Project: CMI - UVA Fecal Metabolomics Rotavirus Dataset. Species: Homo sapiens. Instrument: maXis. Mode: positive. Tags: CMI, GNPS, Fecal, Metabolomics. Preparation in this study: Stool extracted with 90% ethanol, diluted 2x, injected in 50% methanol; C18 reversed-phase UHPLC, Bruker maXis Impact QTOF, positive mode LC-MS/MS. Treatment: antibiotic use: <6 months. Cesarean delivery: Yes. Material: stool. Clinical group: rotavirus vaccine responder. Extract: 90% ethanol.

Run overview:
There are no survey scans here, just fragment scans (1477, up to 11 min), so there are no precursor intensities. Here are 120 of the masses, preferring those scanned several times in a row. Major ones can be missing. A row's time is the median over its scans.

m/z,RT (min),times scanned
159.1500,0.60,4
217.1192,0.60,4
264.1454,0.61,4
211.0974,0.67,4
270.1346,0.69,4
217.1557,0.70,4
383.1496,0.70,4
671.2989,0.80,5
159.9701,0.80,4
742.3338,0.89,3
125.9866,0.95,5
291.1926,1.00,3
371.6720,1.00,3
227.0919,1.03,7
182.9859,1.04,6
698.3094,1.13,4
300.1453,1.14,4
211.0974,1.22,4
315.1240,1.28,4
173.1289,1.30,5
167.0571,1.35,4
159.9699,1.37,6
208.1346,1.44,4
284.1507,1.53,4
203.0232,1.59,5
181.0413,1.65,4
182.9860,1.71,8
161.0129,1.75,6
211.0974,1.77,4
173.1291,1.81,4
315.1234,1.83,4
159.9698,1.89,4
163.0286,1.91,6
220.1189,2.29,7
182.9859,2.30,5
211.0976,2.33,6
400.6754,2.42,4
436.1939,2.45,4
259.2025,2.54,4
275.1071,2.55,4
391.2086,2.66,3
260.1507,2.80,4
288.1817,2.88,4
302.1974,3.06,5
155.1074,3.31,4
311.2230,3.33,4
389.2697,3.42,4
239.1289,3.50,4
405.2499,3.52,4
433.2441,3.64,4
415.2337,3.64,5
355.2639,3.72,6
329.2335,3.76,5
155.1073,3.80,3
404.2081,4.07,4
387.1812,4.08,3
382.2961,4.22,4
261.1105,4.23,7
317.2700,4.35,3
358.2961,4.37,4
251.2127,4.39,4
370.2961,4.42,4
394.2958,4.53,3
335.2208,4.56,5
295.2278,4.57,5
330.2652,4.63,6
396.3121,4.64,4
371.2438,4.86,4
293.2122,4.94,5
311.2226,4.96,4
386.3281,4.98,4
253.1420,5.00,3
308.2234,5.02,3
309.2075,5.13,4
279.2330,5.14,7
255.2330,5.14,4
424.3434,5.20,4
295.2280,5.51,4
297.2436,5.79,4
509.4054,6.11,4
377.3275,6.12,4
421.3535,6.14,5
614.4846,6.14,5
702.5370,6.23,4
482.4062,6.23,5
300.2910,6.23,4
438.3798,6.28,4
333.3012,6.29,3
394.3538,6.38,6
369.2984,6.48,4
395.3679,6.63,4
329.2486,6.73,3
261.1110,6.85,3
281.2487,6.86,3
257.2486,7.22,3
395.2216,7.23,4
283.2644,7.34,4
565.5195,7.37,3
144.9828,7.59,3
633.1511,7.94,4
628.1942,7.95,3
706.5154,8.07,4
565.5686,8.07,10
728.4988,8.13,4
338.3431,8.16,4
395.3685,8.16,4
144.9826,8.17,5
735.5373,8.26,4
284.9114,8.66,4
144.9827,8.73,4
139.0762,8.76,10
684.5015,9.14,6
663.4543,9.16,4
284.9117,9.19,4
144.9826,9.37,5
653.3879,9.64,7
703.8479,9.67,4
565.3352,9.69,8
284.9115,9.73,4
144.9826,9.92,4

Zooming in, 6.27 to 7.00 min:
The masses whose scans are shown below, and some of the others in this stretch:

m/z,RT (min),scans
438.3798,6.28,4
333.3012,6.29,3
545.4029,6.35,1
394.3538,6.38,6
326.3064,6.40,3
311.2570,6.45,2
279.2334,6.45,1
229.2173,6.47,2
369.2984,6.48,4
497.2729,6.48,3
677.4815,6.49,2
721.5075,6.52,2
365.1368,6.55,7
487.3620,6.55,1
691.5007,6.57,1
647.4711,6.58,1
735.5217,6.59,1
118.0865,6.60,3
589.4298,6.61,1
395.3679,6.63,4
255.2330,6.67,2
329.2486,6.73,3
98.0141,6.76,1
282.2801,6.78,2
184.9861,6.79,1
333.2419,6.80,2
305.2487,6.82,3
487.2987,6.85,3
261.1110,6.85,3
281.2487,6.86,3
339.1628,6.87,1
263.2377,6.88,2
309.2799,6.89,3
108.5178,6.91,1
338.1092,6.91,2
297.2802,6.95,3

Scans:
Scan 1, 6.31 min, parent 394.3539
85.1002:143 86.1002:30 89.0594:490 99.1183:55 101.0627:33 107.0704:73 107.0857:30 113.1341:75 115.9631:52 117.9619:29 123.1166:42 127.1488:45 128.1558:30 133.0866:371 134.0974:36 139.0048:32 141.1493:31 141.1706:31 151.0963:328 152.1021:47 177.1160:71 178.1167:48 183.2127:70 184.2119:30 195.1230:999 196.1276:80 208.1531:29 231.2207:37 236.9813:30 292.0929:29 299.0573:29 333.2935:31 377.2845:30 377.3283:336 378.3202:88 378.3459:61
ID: Likely formula C21H44O5 ([M+NH4]+, ion C21H48NO5+). A better scan would help confirm this.
Assigned peaks: m/z 107.0704 C4H11O3+; m/z 123.1166 C9H15+; m/z 127.1488 C9H19+; m/z 151.0963 C6H15O4+; m/z 195.1230 C8H19O5+ (C13H29N lost)
Ranked candidates for C21H44O5 [M+NH4]+: 2-[2-[2-(2-tridecoxyethoxy)ethoxy]ethoxy]ethanol, CCCCCCCCCCCCCOCCOCCOCCOCCO 0.12; 2-[2-[2-(2-tridecan-7-yloxyethoxy)ethoxy]ethoxy]ethanol, CCCCCCC(CCCCCC)OCCOCCOCCOCCO 0.06; CCCCCCCCCCCC(C)OCCOCCOCCOCCO (in silico) 0.04; not listed 0.78

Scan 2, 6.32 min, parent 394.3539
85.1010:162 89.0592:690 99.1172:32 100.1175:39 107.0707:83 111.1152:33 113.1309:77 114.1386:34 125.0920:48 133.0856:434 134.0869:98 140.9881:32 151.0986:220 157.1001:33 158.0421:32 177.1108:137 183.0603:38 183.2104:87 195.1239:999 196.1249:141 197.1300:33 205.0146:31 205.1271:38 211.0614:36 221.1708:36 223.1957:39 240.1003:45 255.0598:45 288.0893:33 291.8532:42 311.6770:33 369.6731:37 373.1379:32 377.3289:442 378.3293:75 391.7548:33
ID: Likely formula C21H44O5 ([M+NH4]+, ion C21H48NO5+). A better scan would help confirm this.
Assigned peaks: m/z 85.1010 C6H13+; m/z 107.0707 C4H11O3+; m/z 183.2104 C13H27+; m/z 195.1239 C8H19O5+ (C13H29N lost)
Ranked candidates for C21H44O5 [M+NH4]+: 2-[2-[2-(2-tridecoxyethoxy)ethoxy]ethoxy]ethanol, CCCCCCCCCCCCCOCCOCCOCCOCCO 0.12; 2-[2-[2-(2-tridecan-7-yloxyethoxy)ethoxy]ethoxy]ethanol, CCCCCCC(CCCCCC)OCCOCCOCCOCCO 0.06; CCCCCCCCCCCC(C)OCCOCCOCCOCCO (in silico) 0.04; not listed 0.78

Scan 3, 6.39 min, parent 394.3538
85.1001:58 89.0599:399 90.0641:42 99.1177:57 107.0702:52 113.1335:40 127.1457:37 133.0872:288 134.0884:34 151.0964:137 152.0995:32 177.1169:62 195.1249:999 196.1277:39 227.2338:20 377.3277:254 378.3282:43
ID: Likely formula C21H44O5 ([M+NH4]+, ion C21H48NO5+).

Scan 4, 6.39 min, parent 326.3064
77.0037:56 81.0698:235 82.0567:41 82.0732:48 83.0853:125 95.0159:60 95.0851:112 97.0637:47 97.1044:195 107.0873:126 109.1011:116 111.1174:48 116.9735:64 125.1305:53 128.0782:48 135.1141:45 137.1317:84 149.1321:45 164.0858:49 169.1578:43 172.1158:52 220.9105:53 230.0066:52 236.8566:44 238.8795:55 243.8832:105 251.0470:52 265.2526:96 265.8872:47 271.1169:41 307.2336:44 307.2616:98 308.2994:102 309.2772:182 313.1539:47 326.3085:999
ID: Low-mass fragments fit 111.1174 C8H15+, 109.1011 C8H13+, 83.0853 C6H11+, 81.0698 C6H9+. Formula: undetermined. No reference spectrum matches.

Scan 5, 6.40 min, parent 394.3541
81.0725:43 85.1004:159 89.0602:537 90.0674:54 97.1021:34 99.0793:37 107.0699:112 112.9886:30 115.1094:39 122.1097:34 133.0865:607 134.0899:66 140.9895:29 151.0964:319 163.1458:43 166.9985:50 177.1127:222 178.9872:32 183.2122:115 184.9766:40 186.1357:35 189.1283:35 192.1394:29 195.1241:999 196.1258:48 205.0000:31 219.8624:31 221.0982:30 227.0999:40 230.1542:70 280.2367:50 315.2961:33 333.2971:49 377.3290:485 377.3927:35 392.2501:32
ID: Likely formula C21H44O5 ([M+NH4]+, ion C21H48NO5+). A better scan would help confirm this.
Assigned peaks: m/z 85.1004 C6H13+; m/z 107.0699 C4H11O3+; m/z 151.0964 C6H15O4+
Ranked candidates for C21H44O5 [M+NH4]+: 2-[2-[2-(2-tridecoxyethoxy)ethoxy]ethoxy]ethanol, CCCCCCCCCCCCCOCCOCCOCCOCCO 0.12; 2-[2-[2-(2-tridecan-7-yloxyethoxy)ethoxy]ethoxy]ethanol, CCCCCCC(CCCCCC)OCCOCCOCCOCCO 0.06; CCCCCCCCCCCC(C)OCCOCCOCCOCCO (in silico) 0.04; not listed 0.78

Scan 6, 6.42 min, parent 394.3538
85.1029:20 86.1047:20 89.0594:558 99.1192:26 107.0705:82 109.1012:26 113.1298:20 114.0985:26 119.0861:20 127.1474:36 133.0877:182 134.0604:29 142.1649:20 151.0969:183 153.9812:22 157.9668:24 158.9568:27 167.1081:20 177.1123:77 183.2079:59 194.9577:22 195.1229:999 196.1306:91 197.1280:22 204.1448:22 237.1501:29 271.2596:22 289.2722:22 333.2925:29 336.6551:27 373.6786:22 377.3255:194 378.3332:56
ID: Likely formula C21H44O5 ([M+NH4]+, ion C21H48NO5+). Class: Organooxygen compounds.
Assigned peaks: m/z 107.0705 C4H11O3+; m/z 151.0969 C6H15O4+; m/z 195.1229 C8H19O5+ (C13H29N lost)
Ranked candidates for C21H44O5 [M+NH4]+: 2-[2-[2-(2-tridecoxyethoxy)ethoxy]ethoxy]ethanol, CCCCCCCCCCCCCOCCOCCOCCOCCO 0.25; 2-[2-[2-[2-(11-methyldodecoxy)ethoxy]ethoxy]ethoxy]ethanol, CC(C)CCCCCCCCCCOCCOCCOCCOCCO 0.03; not listed 0.72

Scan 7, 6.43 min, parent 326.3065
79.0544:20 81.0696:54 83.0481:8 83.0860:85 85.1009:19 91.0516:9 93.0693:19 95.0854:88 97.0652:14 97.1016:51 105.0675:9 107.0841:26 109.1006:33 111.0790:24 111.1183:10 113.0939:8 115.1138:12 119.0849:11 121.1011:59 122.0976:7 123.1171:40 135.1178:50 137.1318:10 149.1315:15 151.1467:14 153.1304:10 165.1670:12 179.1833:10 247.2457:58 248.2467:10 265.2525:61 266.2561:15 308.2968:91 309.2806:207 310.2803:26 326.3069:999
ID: The ion is C20H40NO2+.
Assigned peaks: m/z 79.0544 C6H7+; m/z 81.0696 C6H9+; m/z 83.0860 C6H11+; m/z 85.1009 C6H13+; m/z 93.0693 C7H9+; m/z 95.0854 C7H11+; m/z 97.0652 C6H9O+; m/z 97.1016 C7H13+; m/z 109.1006 C8H13+; m/z 119.0849 C9H11+; m/z 121.1011 C9H13+; m/z 123.1171 C9H15+; m/z 135.1178 C10H15+; m/z 137.1318 C10H17+ (C10H23NO2 lost); m/z 265.2525 C18H33O+ (C2H7NO lost); m/z 326.3069 C20H40NO2+ precursor

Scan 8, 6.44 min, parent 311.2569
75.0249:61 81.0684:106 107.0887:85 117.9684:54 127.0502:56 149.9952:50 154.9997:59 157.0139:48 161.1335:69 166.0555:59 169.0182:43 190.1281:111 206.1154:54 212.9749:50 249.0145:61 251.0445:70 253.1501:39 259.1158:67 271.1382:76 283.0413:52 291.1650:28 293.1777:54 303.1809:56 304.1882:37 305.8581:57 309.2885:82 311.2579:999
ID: Best ion formula, uncertain: C17H36NaO3+. This ion alone may not settle the call.

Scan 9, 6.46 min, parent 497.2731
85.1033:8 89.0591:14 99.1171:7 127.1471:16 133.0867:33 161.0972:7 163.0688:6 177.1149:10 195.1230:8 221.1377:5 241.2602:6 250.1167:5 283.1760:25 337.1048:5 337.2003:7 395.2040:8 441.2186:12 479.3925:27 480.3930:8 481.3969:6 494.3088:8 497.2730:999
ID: Best ion formula, uncertain: C24H42NaO9+. This ion alone may not settle the call.

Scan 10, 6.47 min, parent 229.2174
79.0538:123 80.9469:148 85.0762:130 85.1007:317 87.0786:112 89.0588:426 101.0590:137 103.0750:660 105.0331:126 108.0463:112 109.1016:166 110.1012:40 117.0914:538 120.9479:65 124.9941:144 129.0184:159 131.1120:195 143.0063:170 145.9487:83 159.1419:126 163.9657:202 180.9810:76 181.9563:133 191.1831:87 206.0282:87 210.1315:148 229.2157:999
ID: Likely formula C14H28O2 ([M+H]+, ion C14H29O2+).

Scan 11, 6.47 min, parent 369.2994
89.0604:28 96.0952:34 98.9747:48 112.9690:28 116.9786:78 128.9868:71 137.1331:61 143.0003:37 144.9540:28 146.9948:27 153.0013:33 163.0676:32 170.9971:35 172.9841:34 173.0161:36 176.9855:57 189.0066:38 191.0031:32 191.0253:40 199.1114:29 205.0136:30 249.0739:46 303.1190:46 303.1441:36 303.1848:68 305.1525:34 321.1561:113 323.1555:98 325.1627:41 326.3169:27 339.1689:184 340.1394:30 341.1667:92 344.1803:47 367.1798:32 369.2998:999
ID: Low-mass fragments fit 137.1331 C10H17+, 89.0604 C4H9O2+. Formula: undetermined. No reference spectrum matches.

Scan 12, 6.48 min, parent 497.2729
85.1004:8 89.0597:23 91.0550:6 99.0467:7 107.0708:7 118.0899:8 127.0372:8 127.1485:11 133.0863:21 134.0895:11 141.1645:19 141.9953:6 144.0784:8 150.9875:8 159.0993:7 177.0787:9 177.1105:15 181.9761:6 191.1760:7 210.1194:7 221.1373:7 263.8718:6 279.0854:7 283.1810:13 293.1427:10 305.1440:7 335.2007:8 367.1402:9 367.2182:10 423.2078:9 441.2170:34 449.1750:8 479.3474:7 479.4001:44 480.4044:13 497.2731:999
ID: Best ion formula, uncertain: C24H42NaO9+. This ion alone may not settle the call.

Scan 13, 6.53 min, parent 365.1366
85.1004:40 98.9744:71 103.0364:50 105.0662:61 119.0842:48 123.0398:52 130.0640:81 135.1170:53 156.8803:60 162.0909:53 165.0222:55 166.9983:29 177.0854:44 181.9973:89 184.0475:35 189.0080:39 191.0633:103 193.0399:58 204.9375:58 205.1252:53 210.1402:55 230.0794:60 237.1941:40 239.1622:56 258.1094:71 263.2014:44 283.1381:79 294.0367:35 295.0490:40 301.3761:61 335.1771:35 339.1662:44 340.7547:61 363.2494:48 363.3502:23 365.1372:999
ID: Best ion formula, uncertain: C20H22NaO5+. A better scan would help confirm this.

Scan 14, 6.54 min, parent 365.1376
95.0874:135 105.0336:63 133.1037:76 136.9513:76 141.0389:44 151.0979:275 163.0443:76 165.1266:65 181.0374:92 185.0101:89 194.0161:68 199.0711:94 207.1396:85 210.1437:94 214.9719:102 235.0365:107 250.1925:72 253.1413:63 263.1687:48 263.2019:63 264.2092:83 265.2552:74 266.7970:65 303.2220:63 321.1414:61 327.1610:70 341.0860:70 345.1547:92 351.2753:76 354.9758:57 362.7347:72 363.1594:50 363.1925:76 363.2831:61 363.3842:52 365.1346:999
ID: Best ion formula, uncertain: C20H22NaO5+. A better scan would help confirm this.

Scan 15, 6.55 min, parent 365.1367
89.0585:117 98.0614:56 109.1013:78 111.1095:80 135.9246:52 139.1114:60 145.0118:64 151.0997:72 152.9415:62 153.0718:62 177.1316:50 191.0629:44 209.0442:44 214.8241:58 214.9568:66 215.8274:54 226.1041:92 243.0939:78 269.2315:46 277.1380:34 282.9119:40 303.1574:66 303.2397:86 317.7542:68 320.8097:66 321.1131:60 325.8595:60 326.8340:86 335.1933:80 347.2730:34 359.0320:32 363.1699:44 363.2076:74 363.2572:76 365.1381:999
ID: Best ion formula, uncertain: C20H22NaO5+. A better scan would help confirm this.

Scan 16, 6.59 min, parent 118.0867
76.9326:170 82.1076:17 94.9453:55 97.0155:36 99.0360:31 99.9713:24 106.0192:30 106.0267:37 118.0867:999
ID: Best ion formula, uncertain: C5H12NO2+.

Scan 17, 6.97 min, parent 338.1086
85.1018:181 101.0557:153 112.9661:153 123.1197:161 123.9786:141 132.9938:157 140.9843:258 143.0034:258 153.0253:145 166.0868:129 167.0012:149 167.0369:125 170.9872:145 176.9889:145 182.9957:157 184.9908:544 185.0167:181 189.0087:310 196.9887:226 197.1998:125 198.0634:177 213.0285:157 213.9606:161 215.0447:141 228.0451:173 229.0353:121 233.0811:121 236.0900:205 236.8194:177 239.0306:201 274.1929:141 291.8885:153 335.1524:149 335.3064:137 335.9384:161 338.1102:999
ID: Low-mass fragments fit 85.1018 C6H13+. Formula: undetermined. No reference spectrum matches.

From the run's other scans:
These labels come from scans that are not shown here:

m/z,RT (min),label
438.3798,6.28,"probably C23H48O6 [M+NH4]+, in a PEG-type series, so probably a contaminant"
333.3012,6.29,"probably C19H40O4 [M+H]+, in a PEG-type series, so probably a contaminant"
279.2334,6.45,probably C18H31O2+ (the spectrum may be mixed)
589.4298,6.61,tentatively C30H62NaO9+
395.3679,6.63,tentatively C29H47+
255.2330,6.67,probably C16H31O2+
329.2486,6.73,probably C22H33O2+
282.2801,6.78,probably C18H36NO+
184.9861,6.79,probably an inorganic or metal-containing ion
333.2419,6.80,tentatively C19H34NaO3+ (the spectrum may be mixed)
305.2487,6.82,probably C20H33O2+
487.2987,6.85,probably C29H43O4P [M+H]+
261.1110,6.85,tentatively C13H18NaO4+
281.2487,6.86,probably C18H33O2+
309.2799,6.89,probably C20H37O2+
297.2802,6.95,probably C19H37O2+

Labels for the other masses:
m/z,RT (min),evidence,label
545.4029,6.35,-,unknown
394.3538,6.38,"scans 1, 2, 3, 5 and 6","probably C21H44O5 [M+NH4]+, in a PEG-type series, so probably a contaminant"
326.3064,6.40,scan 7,C20H40NO2+
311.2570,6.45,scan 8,tentatively C17H36NaO3+
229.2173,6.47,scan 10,probably C14H28O2 [M+H]+
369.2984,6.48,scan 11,unknown
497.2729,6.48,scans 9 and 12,tentatively C24H42NaO9+
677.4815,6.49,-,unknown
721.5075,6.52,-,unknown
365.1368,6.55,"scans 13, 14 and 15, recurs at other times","tentatively C20H22NaO5+ (perhaps background, or a peak's tail)"
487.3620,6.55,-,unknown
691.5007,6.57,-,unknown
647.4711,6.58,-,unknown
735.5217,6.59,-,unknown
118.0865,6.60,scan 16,tentatively C5H12NO2+
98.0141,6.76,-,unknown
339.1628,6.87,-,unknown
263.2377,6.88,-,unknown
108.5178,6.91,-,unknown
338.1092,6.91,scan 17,unknown